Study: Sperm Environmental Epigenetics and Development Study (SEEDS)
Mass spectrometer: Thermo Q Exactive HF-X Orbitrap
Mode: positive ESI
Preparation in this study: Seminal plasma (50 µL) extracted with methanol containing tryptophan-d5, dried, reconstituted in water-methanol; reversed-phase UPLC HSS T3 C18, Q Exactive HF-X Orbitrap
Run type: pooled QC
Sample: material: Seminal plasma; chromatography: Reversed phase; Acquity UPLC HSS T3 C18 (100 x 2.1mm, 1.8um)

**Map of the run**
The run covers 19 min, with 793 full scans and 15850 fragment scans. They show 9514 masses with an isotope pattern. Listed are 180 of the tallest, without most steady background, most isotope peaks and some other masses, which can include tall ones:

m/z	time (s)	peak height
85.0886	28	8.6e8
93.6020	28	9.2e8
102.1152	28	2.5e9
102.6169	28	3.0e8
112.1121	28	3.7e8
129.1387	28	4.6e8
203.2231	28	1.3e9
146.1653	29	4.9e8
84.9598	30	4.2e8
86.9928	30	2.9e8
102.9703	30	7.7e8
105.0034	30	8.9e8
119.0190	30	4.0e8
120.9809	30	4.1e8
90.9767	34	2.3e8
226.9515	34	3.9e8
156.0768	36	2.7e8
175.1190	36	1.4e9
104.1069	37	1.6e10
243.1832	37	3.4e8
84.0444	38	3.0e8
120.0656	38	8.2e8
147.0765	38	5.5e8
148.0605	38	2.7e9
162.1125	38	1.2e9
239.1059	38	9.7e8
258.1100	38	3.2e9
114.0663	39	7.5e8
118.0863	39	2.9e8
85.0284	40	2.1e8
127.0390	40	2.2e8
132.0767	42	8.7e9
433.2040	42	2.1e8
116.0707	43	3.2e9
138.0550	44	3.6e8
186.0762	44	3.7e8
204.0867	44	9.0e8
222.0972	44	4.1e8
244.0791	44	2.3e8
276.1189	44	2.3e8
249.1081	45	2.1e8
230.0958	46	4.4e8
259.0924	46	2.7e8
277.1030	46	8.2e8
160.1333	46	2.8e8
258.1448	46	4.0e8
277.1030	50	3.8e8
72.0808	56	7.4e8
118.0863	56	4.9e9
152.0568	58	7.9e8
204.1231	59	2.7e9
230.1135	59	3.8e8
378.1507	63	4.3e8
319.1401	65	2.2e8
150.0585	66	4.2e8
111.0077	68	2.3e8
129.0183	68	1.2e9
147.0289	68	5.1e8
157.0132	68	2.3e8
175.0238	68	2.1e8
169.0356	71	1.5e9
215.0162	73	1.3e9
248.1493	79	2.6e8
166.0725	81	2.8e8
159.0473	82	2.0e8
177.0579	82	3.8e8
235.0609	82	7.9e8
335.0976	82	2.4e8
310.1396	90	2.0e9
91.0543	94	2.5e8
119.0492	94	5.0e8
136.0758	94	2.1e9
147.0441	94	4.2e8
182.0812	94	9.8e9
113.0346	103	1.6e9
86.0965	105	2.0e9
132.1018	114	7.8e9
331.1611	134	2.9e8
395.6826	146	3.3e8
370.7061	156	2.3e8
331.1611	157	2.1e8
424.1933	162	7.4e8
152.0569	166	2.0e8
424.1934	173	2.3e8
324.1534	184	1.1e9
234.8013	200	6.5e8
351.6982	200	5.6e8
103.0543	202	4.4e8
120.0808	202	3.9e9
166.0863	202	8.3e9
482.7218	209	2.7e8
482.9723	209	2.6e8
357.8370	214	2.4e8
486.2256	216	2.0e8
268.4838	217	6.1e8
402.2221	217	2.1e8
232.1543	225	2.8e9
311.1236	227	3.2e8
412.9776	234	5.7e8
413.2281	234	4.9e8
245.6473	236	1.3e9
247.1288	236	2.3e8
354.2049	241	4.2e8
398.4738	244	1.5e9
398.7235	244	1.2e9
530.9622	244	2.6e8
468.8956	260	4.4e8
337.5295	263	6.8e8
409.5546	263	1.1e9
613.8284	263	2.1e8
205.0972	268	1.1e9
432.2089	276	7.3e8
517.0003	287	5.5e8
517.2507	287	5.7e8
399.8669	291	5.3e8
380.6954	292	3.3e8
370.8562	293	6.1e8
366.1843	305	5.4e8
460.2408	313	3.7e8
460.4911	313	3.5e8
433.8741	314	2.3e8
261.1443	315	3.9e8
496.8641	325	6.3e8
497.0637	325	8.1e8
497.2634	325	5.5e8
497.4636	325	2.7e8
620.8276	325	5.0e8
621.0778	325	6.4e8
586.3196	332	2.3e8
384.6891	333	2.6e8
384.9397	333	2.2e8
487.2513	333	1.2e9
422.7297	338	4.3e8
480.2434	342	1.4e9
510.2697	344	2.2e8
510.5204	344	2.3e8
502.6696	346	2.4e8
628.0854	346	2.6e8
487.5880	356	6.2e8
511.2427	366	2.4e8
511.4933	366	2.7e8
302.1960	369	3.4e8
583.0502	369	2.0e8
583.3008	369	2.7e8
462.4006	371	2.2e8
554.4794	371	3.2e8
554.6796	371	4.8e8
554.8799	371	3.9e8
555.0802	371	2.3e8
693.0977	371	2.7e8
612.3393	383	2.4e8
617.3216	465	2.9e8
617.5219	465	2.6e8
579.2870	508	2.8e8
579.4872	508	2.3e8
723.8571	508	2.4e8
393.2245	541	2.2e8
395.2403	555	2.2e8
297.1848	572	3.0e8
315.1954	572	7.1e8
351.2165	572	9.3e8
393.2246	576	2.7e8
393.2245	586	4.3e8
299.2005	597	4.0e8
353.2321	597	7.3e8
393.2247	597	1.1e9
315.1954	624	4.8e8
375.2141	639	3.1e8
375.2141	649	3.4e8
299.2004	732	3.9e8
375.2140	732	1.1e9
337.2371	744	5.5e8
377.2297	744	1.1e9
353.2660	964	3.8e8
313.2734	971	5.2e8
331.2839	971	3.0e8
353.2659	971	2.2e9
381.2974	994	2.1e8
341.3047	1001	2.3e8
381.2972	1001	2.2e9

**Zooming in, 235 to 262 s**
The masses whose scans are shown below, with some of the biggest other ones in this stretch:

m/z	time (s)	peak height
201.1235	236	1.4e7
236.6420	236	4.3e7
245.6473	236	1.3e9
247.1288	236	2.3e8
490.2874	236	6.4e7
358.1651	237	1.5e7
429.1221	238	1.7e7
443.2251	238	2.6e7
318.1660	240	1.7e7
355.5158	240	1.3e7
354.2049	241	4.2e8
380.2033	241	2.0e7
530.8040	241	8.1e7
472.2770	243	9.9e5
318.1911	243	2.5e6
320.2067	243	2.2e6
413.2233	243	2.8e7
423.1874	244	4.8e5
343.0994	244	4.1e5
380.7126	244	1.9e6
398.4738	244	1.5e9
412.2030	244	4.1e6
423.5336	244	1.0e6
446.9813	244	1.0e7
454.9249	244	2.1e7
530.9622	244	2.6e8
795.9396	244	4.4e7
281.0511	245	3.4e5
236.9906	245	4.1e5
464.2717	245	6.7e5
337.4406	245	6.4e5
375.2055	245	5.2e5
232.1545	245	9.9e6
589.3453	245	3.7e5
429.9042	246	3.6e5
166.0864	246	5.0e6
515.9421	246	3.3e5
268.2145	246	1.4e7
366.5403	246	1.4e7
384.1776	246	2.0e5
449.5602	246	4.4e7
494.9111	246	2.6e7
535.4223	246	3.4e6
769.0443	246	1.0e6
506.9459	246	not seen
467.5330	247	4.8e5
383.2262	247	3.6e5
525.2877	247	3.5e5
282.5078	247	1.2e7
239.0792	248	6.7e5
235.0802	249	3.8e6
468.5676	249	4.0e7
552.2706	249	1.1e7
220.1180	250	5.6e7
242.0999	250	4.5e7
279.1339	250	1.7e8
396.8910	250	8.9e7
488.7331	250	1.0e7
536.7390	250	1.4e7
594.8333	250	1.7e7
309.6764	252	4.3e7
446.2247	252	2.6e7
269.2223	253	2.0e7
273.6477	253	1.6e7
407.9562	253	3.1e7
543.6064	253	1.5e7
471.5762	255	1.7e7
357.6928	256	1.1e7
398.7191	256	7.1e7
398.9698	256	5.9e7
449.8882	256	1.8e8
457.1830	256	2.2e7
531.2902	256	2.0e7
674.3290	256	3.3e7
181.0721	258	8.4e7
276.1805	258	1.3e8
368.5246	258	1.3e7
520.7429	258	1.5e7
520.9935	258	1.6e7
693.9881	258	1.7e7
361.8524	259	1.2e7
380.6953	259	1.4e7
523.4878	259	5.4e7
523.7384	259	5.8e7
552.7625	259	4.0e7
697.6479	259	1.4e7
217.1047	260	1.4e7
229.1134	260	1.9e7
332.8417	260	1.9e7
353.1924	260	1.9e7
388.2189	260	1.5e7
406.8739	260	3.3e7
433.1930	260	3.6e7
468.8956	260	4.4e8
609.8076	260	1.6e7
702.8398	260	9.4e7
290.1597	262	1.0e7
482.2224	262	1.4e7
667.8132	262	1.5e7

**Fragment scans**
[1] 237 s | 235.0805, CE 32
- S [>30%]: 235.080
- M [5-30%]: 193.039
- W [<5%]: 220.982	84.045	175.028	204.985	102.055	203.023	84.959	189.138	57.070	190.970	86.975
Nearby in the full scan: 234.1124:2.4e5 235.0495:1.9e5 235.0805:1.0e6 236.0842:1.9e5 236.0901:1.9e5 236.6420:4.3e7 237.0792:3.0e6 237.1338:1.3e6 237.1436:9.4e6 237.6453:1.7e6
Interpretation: Ion formula probably C8H12N4NaO3+. This ion alone may not settle the call.

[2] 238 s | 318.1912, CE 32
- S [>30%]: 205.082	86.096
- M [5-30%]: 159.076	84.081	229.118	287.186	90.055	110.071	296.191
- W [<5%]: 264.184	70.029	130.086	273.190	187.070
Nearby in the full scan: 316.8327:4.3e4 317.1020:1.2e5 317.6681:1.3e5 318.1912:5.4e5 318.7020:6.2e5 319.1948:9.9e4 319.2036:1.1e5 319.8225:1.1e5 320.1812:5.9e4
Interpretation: The ion is C15H28NO6+. A better scan would help confirm this. Much of the strong signal is not assigned to this ion. The spectrum may be mixed.

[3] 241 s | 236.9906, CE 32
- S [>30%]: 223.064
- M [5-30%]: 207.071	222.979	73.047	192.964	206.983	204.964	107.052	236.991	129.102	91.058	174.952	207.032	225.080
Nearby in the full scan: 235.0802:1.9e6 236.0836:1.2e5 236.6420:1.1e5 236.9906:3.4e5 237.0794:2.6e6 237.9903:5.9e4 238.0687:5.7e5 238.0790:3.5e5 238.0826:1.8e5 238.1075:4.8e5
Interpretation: Reads as siloxane background ion. The spectrum may be mixed.

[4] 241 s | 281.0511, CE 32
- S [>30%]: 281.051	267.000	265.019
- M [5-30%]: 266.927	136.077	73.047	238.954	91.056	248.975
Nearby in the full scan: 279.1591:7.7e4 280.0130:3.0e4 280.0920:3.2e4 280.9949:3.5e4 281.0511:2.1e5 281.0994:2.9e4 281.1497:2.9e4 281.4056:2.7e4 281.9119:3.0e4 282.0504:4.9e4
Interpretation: Reads as siloxane background ion. A better scan would help confirm this.

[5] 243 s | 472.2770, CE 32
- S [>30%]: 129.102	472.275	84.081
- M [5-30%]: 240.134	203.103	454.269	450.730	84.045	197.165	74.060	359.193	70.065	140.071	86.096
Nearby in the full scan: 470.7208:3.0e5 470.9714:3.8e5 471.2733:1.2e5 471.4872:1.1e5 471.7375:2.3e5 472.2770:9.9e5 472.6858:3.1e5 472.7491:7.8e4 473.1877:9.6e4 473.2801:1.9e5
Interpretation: Ion formula probably C21H38N5O7+.
Peaks:
70.065: C4H8N+
74.060: C3H8NO+
84.045: C4H6NO+
84.081: C5H10N+
86.096: C5H12N+
129.102: C6H13N2O+
140.071: C7H10NO2+
197.165: C11H21N2O+
203.103: C8H15N2O4+
240.134: C11H18N3O3+
359.193: C15H27N4O6+
472.275: C21H38N5O7+ precursor

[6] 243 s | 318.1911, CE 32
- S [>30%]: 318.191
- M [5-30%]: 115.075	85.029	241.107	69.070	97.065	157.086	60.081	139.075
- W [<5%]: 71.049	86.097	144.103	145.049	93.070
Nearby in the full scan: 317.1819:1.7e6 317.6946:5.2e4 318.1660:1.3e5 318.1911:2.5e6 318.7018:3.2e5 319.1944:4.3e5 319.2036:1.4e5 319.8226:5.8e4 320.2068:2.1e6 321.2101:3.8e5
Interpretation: Lipid: CAR 8:1;O2 (C15H27NO6, [M+H]+).
Peaks:
60.081: C3H10N+
69.070: C5H9+
71.049: C4H7O+
85.029: C4H5O2+
86.097: C5H12N+
93.070: C7H9+
97.065: C6H9O+
115.075: C6H11O2+
139.075: C8H11O2+
144.103: C7H14NO2+
145.049: C6H9O4+
157.086: C8H13O3+
241.107: C12H17O5+
318.191: C15H28NO6+ precursor

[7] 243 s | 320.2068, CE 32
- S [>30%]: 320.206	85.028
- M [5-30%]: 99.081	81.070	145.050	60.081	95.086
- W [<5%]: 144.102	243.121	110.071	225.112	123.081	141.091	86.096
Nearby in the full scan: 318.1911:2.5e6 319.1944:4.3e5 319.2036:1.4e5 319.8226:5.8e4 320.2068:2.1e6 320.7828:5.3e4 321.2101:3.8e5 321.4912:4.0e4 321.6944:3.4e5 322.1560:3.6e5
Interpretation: Lipid: CAR 8:0;O2 (C15H29NO6, [M+H]+).
Peaks:
60.081: C3H10N+
81.070: C6H9+
85.028: C4H5O2+
86.096: C5H12N+
95.086: C7H11+
99.081: C6H11O+
123.081: C8H11O+
141.091: C8H13O2+
144.102: C7H14NO2+
145.050: C6H9O4+
225.112: C12H17O4+
320.206: C15H30NO6+ precursor

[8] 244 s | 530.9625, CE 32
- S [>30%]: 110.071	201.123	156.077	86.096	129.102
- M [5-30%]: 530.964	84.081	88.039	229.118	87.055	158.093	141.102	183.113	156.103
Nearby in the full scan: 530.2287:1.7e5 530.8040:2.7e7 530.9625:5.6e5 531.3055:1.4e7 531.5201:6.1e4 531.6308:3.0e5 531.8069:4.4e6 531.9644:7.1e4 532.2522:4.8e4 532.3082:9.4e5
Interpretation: Small ions: 158.093 C6H12N3O2+, 156.077 C6H10N3O2+, 141.102 C7H13N2O+, 129.102 C6H13N2O+, 110.071 C5H8N3+, 88.039 C3H6NO2+, 87.055 C3H7N2O+, 86.096 C5H12N+, 84.081 C5H10N+. Possible markers: 110.071 (histidine immonium), 86.096 (leucine or isoleucine immonium), 84.081 (lysine or pipecolate immonium). The spectrum may be mixed.

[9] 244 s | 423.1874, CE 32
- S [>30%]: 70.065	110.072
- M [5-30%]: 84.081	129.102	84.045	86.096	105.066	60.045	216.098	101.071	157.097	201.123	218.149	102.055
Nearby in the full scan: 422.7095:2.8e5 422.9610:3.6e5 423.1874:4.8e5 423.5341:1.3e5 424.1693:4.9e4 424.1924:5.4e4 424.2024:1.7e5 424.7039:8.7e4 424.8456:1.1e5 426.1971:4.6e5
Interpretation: Likely formula C19H26N4O7 ([M+H]+, ion C19H27N4O7+). The spectrum may be mixed.
Peaks:
60.045: C2H6NO+
70.065: C4H8N+
84.045: C4H6NO+
84.081: C5H10N+
86.096: C5H12N+
101.071: C4H9N2O+
102.055: C4H8NO2+
105.066: C3H9N2O2+
110.072: C5H8N3+
129.102: C6H13N2O+
157.097: C7H13N2O2+
201.123: C9H17N2O3+
216.098: C8H14N3O4+

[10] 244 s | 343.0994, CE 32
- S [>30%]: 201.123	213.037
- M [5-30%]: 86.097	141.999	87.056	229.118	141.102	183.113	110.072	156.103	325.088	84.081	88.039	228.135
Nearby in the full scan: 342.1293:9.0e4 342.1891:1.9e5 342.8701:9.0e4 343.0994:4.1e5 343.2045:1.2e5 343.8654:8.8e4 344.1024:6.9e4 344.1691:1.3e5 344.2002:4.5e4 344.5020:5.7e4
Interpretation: Likely formula C11H22N2O6S2 ([M+H]+, ion C11H23N2O6S2+). A better scan would help confirm this.
Peaks:
84.081: C5H10N+
86.097: C5H12N+
87.056: C3H7N2O+
88.039: C3H6NO2+
141.102: C7H13N2O+
141.999: C2H8NO2S2+
156.103: C8H14NO2+
183.113: C9H15N2O2+
201.123: C9H17N2O3+
213.037: C5H13N2O3S2+
229.118: C10H17N2O4+
325.088: C11H21N2O5S2+ (loss of H2O)
Chance of each structure for C11H22N2O6S2 [M+H]+:
CC(C)(CO)C(O)C(=O)NCCC(=O)NCCS(=O)(O)=S (in silico), p=20%
other, p=80%

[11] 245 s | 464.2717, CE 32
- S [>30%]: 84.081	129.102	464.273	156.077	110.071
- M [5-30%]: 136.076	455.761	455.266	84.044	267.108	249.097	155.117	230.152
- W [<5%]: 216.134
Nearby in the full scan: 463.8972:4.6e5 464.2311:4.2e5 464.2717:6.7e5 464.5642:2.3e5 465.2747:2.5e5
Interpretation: Ranked ion formulas (unconfirmed): C19H38N5O8+ 0.40. Small ions: 156.077 C6H10N3O2+, 136.076 C8H10NO+, 129.102 C6H13N2O+, 110.071 C5H8N3+, 84.081 C5H10N+, 84.044 C4H6NO+. Possible markers: 110.071 (histidine immonium), 84.081 (lysine or pipecolate immonium). The spectrum may be mixed.

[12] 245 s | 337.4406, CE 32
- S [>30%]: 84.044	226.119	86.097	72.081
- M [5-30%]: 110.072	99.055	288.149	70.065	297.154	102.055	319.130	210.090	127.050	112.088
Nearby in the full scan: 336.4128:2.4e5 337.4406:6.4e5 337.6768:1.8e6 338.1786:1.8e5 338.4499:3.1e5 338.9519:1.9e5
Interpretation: Small ions: 127.050 C5H7N2O2+, 110.072 C5H8N3+, 102.055 C4H8NO2+, 99.055 C4H7N2O+, 86.097 C5H12N+, 84.044 C4H6NO+, 72.081 C4H10N+, 70.065 C4H8N+. Possible markers: 110.072 (histidine immonium), 86.097 (leucine or isoleucine immonium), 84.044 (glutamate or glutamine fragment). The spectrum may be mixed.

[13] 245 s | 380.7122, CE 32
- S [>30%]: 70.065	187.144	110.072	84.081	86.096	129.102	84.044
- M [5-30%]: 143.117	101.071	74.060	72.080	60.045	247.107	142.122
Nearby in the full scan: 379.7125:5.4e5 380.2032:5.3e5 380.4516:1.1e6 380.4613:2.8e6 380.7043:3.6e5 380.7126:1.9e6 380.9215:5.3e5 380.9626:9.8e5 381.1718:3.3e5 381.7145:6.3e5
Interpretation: Small ions: 129.102 C6H13N2O+, 110.072 C5H8N3+, 101.071 C4H9N2O+, 86.096 C5H12N+, 84.081 C5H10N+, 84.044 C4H6NO+, 74.060 C3H8NO+, 72.080 C4H10N+, 70.065 C4H8N+, 60.045 C2H6NO+. Possible markers: 110.072 (histidine immonium), 86.096 (leucine or isoleucine immonium), 84.081 (lysine or pipecolate immonium). The spectrum may be mixed.

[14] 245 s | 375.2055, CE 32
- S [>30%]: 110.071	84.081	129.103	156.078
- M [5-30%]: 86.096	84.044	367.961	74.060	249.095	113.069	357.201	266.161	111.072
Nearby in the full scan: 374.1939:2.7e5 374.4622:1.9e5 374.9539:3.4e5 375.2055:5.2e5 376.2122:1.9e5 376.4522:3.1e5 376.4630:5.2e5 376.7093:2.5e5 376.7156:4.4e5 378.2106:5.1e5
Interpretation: Small ions: 110.071 C5H8N3+, 86.096 C5H12N+, 84.081 C5H10N+, 84.044 C4H6NO+, 74.060 C3H8NO+. Possible markers: 110.071 (histidine immonium), 86.096 (leucine or isoleucine immonium), 84.081 (lysine or pipecolate immonium). The spectrum may be mixed.

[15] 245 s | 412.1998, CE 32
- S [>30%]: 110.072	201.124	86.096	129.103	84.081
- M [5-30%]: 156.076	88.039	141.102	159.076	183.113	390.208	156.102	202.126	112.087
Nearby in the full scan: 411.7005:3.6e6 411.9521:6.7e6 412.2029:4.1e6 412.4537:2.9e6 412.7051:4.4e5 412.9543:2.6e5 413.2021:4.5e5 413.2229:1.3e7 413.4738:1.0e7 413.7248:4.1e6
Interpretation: Ranked ion formulas (unconfirmed): C19H31N3O5P+ 0.48; C20H31ClN3O4+ 0.15. Small ions: 159.076 C6H11N2O3+, 156.102 C8H14NO2+, 156.076 C6H10N3O2+, 141.102 C7H13N2O+, 129.103 C6H13N2O+, 112.087 C5H10N3+, 110.072 C5H8N3+, 88.039 C3H6NO2+, 86.096 C5H12N+, 84.081 C5H10N+. Possible markers: 110.072 (histidine immonium), 86.096 (leucine or isoleucine immonium), 84.081 (lysine or pipecolate immonium). The spectrum may be mixed.

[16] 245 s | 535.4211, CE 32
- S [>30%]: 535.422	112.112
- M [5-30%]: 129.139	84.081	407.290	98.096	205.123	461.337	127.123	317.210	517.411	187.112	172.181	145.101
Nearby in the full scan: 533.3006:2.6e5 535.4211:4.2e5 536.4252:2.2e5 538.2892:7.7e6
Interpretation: Ion formula probably C30H55N4O4+.
Peaks:
84.081: C5H10N+
98.096: C6H12N+
112.112: C7H14N+
127.123: C7H15N2+
129.139: C7H17N2+
145.101: C11H13+
172.181: C9H22N3+
187.112: C13H15O+
205.123: C13H17O2+
407.290: C23H39N2O4+
461.337: C27H45N2O4+ (loss of C3H10N2)
517.411: C30H53N4O3+ (loss of H2O)
535.422: C30H55N4O4+ precursor

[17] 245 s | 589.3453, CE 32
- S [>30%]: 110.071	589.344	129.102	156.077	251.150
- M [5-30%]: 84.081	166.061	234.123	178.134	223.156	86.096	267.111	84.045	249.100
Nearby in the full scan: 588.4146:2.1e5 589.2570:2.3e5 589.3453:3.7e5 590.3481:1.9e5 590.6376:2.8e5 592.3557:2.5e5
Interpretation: Small ions: 156.077 C6H10N3O2+, 129.102 C6H13N2O+, 110.071 C5H8N3+, 86.096 C5H12N+, 84.081 C5H10N+, 84.045 C4H6NO+. Possible markers: 110.071 (histidine immonium), 84.081 (lysine or pipecolate immonium).

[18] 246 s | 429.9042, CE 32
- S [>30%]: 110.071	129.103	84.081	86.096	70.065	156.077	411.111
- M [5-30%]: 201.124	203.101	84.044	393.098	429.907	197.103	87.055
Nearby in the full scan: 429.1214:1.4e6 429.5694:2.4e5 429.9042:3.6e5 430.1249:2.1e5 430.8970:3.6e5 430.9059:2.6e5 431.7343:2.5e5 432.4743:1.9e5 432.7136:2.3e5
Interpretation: Small ions: 156.077 C6H10N3O2+, 129.103 C6H13N2O+, 110.071 C5H8N3+, 87.055 C3H7N2O+, 86.096 C5H12N+, 84.081 C5H10N+, 84.044 C4H6NO+, 70.065 C4H8N+. Possible markers: 110.071 (histidine immonium), 86.096 (leucine or isoleucine immonium), 84.081 (lysine or pipecolate immonium). The spectrum may be mixed.

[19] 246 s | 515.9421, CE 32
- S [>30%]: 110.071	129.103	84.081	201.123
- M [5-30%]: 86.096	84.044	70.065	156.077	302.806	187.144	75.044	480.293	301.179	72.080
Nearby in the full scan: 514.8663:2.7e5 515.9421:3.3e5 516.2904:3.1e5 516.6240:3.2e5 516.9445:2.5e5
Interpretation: Small ions: 156.077 C6H10N3O2+, 129.103 C6H13N2O+, 110.071 C5H8N3+, 86.096 C5H12N+, 84.081 C5H10N+, 84.044 C4H6NO+, 75.044 C3H7O2+, 72.080 C4H10N+, 70.065 C4H8N+. Possible markers: 110.071 (histidine immonium), 86.096 (leucine or isoleucine immonium), 84.081 (lysine or pipecolate immonium). The spectrum may be mixed.

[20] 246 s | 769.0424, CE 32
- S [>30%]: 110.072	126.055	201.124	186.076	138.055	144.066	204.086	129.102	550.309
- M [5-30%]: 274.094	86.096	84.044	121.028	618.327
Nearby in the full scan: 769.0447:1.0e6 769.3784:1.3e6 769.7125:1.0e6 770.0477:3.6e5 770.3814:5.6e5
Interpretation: Small ions: 144.066 C6H10NO3+, 138.055 C7H8NO2+, 129.102 C6H13N2O+, 126.055 C6H8NO2+, 110.072 C5H8N3+, 86.096 C5H12N+, 84.044 C4H6NO+. Possible markers: 110.072 (histidine immonium), 86.096 (leucine or isoleucine immonium), 84.044 (glutamate or glutamine fragment). The spectrum may be mixed.

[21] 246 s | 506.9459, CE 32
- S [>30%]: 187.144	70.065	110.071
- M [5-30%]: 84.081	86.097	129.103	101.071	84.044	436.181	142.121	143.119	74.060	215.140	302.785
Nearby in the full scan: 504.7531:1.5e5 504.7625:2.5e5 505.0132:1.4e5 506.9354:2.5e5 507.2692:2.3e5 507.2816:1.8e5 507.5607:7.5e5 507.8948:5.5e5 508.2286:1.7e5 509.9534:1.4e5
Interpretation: Small ions: 143.119 C7H15N2O+, 129.103 C6H13N2O+, 110.071 C5H8N3+, 101.071 C4H9N2O+, 86.097 C5H12N+, 84.081 C5H10N+, 84.044 C4H6NO+, 74.060 C3H8NO+, 70.065 C4H8N+. Possible markers: 110.071 (histidine immonium), 86.097 (leucine or isoleucine immonium), 84.081 (lysine or pipecolate immonium).

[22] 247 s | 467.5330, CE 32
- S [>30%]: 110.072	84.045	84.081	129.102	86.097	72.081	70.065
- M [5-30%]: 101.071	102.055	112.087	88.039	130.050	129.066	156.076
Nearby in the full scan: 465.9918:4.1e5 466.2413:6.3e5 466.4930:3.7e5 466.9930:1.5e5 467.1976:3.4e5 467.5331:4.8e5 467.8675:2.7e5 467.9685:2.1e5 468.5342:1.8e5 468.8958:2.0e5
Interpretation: Small ions: 130.050 C5H8NO3+, 129.102 C6H13N2O+, 129.066 C5H9N2O2+, 112.087 C5H10N3+, 110.072 C5H8N3+, 102.055 C4H8NO2+, 101.071 C4H9N2O+, 88.039 C3H6NO2+, 86.097 C5H12N+, 84.081 C5H10N+, 84.045 C4H6NO+, 72.081 C4H10N+, 70.065 C4H8N+. Possible markers: 110.072 (histidine immonium), 86.097 (leucine or isoleucine immonium), 84.081 (lysine or pipecolate immonium). The spectrum may be mixed.

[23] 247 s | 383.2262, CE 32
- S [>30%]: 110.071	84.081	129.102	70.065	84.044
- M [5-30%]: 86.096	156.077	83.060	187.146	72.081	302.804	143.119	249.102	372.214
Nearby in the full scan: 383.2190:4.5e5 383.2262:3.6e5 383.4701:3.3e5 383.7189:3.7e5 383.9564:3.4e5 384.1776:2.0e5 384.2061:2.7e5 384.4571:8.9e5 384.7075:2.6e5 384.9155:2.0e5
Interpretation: Small ions: 156.077 C6H10N3O2+, 129.102 C6H13N2O+, 110.071 C5H8N3+, 86.096 C5H12N+, 84.081 C5H10N+, 84.044 C4H6NO+, 83.060 C4H7N2+, 72.081 C4H10N+, 70.065 C4H8N+. Possible markers: 110.071 (histidine immonium), 86.096 (leucine or isoleucine immonium), 84.081 (lysine or pipecolate immonium). The spectrum may be mixed.

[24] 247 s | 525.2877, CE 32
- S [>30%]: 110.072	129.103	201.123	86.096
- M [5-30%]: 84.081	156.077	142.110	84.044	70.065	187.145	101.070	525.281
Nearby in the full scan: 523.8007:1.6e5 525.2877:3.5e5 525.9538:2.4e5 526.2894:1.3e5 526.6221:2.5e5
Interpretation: Small ions: 129.103 C6H13N2O+, 110.072 C5H8N3+, 86.096 C5H12N+, 84.081 C5H10N+, 84.044 C4H6NO+, 70.065 C4H8N+. Possible markers: 110.072 (histidine immonium), 86.096 (leucine or isoleucine immonium), 84.081 (lysine or pipecolate immonium).

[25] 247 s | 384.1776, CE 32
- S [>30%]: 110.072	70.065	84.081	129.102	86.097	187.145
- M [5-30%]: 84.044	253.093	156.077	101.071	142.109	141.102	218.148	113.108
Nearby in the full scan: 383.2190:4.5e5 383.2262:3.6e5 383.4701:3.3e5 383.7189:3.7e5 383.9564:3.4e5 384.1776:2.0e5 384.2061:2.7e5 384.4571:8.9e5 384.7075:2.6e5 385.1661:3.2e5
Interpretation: Small ions: 156.077 C6H10N3O2+, 142.109 C5H12N5+, 129.102 C6H13N2O+, 110.072 C5H8N3+, 101.071 C4H9N2O+, 86.097 C5H12N+, 84.081 C5H10N+, 84.044 C4H6NO+, 70.065 C4H8N+. Possible markers: 110.072 (histidine immonium), 86.097 (leucine or isoleucine immonium), 84.081 (lysine or pipecolate immonium). The spectrum may be mixed.

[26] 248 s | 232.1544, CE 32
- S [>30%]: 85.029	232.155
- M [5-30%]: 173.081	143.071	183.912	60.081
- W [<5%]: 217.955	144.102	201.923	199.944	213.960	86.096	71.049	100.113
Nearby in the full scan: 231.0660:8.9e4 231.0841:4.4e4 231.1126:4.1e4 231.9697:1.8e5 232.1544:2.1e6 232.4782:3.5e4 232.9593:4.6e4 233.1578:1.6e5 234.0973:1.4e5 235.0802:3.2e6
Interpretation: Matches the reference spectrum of CAR 4:0: C11H22NO4, ion [M]+. Branching and the place of the chain on the backbone are not determined.
Peaks:
60.081: C3H10N+
71.049: C4H7O+
85.029: C4H5O2+
144.102: C7H14NO2+ (loss of C4H8O2)
173.081: C8H13O4+ (loss of C3H9N)
232.155: C11H22NO4+ precursor

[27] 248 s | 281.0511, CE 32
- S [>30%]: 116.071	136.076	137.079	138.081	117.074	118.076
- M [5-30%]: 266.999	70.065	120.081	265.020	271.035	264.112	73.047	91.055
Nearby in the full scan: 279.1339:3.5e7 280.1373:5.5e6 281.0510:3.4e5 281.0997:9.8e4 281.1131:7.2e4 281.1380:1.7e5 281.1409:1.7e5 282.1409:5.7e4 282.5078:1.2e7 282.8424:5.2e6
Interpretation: Reads as siloxane background ion. A better scan would help confirm this. The spectrum may be mixed.

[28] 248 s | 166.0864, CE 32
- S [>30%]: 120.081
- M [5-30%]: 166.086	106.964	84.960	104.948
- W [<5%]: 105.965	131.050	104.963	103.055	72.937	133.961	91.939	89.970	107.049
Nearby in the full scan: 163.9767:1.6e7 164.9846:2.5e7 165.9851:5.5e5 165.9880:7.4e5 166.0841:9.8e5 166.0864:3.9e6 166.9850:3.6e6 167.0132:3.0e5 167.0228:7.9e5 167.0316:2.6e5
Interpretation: The ion is C9H12NO2+. A better scan would help confirm this.
Peaks:
120.081: C8H10N+ (loss of CH2O2)
166.086: C9H12NO2+ precursor

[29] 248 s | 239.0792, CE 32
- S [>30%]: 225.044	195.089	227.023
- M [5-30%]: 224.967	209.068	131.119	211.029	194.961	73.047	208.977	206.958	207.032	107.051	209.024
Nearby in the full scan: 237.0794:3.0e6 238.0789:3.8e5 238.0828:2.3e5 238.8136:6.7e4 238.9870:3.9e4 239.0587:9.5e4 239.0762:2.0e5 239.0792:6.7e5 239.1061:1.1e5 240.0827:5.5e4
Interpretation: Neutral losses: CH2O to 209.068, CO2 to 195.089.

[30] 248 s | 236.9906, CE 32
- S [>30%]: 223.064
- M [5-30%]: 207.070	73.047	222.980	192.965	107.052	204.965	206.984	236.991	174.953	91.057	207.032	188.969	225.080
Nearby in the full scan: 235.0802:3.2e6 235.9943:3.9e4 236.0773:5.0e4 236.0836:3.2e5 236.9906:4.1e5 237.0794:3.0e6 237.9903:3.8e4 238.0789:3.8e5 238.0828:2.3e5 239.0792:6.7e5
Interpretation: Reads as siloxane background ion. The spectrum may be mixed.

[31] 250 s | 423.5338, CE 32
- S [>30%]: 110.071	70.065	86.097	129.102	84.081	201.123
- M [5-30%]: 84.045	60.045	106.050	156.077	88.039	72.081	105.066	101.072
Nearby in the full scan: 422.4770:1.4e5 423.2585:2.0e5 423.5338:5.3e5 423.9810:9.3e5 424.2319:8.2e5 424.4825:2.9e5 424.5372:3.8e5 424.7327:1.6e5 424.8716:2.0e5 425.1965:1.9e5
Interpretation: Small ions: 156.077 C6H10N3O2+, 129.102 C6H13N2O+, 110.071 C5H8N3+, 106.050 C3H8NO3+, 105.066 C3H9N2O2+, 101.072 C4H9N2O+, 88.039 C3H6NO2+, 86.097 C5H12N+, 84.081 C5H10N+, 84.045 C4H6NO+, 72.081 C4H10N+, 70.065 C4H8N+, 60.045 C2H6NO+. Possible markers: 110.071 (histidine immonium), 86.097 (leucine or isoleucine immonium), 84.081 (lysine or pipecolate immonium). The spectrum may be mixed.

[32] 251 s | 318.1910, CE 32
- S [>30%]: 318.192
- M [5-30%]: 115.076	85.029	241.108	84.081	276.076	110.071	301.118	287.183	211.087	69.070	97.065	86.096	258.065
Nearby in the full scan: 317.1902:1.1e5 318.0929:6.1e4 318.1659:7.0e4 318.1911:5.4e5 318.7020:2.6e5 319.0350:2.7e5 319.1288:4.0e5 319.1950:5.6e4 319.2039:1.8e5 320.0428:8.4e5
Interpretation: acylcarnitine; CAR 8:1;O2; C15H27NO6; [M+H]+. Only the carbons, unsaturation and extra oxygens of the chain are known.
Peaks:
69.070: C5H9+
84.081: C5H10N+
85.029: C4H5O2+
86.096: C5H12N+
97.065: C6H9O+
115.076: C6H11O2+
241.108: C12H17O5+
318.192: C15H28NO6+ precursor

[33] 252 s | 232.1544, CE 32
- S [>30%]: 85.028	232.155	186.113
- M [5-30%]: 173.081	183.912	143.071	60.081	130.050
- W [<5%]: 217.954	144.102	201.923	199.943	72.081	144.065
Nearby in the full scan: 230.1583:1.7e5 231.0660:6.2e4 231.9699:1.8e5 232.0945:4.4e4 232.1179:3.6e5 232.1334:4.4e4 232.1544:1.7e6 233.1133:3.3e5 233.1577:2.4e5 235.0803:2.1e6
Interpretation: acylcarnitine; CAR 4:0; C11H21NO4; [M+H]+. Branching and the place of the chain on the backbone are not determined.
Peaks:
60.081: C3H10N+
85.028: C4H5O2+
130.050: C5H8NO3+
143.071: C7H11O3+ (loss of C4H11NO)
173.081: C8H13O4+ (loss of C3H9N)
186.113: C9H16NO3+ (loss of C2H6O)
232.155: C11H22NO4+ precursor

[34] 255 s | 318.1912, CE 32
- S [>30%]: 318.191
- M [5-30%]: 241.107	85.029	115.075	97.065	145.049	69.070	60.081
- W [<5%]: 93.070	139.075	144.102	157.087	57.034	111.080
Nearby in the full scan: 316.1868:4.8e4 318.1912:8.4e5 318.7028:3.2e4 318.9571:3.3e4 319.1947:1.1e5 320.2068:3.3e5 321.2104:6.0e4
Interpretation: Lipid: CAR 8:1;O2 (C15H27NO6, [M+H]+). The places of the oxygens and of any double bond are not determined.
Peaks:
57.034: C3H5O+
60.081: C3H10N+
69.070: C5H9+
85.029: C4H5O2+
93.070: C7H9+
97.065: C6H9O+
111.080: C7H11O+
115.075: C6H11O2+
139.075: C8H11O2+
144.102: C7H14NO2+
145.049: C6H9O4+
157.087: C8H13O3+
241.107: C12H17O5+
318.191: C15H28NO6+ precursor

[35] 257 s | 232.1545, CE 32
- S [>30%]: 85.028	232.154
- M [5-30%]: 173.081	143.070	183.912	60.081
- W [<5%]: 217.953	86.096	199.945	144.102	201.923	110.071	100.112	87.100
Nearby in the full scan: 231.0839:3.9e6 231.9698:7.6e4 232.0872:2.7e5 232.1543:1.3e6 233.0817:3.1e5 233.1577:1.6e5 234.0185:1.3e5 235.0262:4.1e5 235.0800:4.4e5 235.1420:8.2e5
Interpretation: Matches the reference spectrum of CAR 4:0: C11H22NO4, ion [M]+.
Peaks:
60.081: C3H10N+
85.028: C4H5O2+
144.102: C7H14NO2+ (loss of C4H8O2)
173.081: C8H13O4+ (loss of C3H9N)
232.154: C11H22NO4+ precursor

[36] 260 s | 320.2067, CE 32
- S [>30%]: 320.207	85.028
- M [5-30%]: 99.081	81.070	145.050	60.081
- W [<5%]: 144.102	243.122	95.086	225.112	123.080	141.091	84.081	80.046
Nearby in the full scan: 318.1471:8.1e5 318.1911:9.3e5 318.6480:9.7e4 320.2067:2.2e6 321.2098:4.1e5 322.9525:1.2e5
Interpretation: Lipid: CAR 8:0;O2 (C15H29NO6, [M+H]+).
Peaks:
60.081: C3H10N+
81.070: C6H9+
85.028: C4H5O2+
95.086: C7H11+
99.081: C6H11O+
123.080: C8H11O+
144.102: C7H14NO2+
145.050: C6H9O4+
225.112: C12H17O4+
243.122: C12H19O5+
320.207: C15H30NO6+ precursor

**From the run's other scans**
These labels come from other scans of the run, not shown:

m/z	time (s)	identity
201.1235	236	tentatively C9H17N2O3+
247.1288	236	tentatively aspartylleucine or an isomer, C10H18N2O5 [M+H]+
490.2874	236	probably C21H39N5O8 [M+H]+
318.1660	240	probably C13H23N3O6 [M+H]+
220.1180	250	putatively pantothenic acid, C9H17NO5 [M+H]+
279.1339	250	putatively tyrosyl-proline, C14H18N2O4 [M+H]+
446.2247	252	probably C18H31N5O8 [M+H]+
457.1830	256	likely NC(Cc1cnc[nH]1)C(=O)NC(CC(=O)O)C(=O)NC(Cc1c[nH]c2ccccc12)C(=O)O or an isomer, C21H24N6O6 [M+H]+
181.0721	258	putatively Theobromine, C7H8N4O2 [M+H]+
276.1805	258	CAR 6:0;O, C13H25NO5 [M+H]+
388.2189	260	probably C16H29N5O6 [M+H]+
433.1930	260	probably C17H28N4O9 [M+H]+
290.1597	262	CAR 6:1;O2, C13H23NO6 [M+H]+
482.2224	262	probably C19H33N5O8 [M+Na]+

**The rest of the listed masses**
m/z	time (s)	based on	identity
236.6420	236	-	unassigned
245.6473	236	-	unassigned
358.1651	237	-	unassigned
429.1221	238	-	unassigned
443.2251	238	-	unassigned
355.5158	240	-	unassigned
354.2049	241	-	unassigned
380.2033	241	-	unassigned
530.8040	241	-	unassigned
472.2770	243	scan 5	tentatively C21H38N5O7+
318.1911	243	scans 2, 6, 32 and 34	CAR 8:1;O2, C15H27NO6 [M+H]+
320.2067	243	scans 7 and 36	CAR 8:0;O2, C15H29NO6 [M+H]+
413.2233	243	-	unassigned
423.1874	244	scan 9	probably C19H26N4O7 [M+H]+ (the spectrum may be mixed)
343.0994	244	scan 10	probably C11H22N2O6S2 [M+H]+
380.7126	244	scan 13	unassigned
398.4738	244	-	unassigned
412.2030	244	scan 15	unassigned
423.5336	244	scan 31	unassigned
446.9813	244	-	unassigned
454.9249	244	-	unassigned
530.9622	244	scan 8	unassigned
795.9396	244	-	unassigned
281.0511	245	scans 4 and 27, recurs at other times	probably a siloxane background ion (perhaps background, or a peak's tail)
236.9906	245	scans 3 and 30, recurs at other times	probably a siloxane background ion (perhaps background, or a peak's tail)
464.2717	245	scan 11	unassigned
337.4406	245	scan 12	unassigned
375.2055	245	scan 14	unassigned
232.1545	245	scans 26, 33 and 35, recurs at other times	putatively CAR 4:0, C11H22NO4 [M]+ (perhaps background, or a peak's tail)
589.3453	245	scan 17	unassigned
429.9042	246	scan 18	unassigned
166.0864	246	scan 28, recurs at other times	probably C9H12NO2+ (perhaps background, or a peak's tail)
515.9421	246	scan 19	unassigned
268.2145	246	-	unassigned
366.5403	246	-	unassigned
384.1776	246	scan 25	unassigned
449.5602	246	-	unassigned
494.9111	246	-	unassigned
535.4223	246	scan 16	tentatively C30H55N4O4+
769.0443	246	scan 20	unassigned
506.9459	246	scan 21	unassigned
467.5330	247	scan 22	unassigned
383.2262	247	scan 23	unassigned
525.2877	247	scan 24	unassigned
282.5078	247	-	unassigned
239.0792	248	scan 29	unassigned
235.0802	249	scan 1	tentatively C8H12N4NaO3+
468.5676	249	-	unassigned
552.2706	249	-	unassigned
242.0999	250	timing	probably [M+Na]+ of the molecule that gives 220.1180 (putatively pantothenic acid)
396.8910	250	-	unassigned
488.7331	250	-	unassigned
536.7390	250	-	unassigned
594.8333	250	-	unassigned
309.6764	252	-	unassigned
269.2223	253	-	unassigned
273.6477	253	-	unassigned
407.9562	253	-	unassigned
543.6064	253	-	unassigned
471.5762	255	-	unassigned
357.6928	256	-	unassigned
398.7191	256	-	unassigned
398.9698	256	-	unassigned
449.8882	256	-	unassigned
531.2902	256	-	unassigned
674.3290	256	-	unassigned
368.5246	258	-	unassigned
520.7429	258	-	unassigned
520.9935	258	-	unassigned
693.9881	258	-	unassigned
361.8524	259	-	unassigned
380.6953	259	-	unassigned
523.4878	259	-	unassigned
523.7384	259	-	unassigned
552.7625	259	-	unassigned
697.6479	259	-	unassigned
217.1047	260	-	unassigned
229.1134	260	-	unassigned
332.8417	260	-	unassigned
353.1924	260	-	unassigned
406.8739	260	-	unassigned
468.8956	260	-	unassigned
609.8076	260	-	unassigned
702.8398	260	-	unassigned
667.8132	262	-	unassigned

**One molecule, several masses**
- At 250 s, 2 masses probably come from one molecule, putatively pantothenic acid (C9H17NO5): 220.1180 [M+H]+ and 242.0999 [M+Na]+.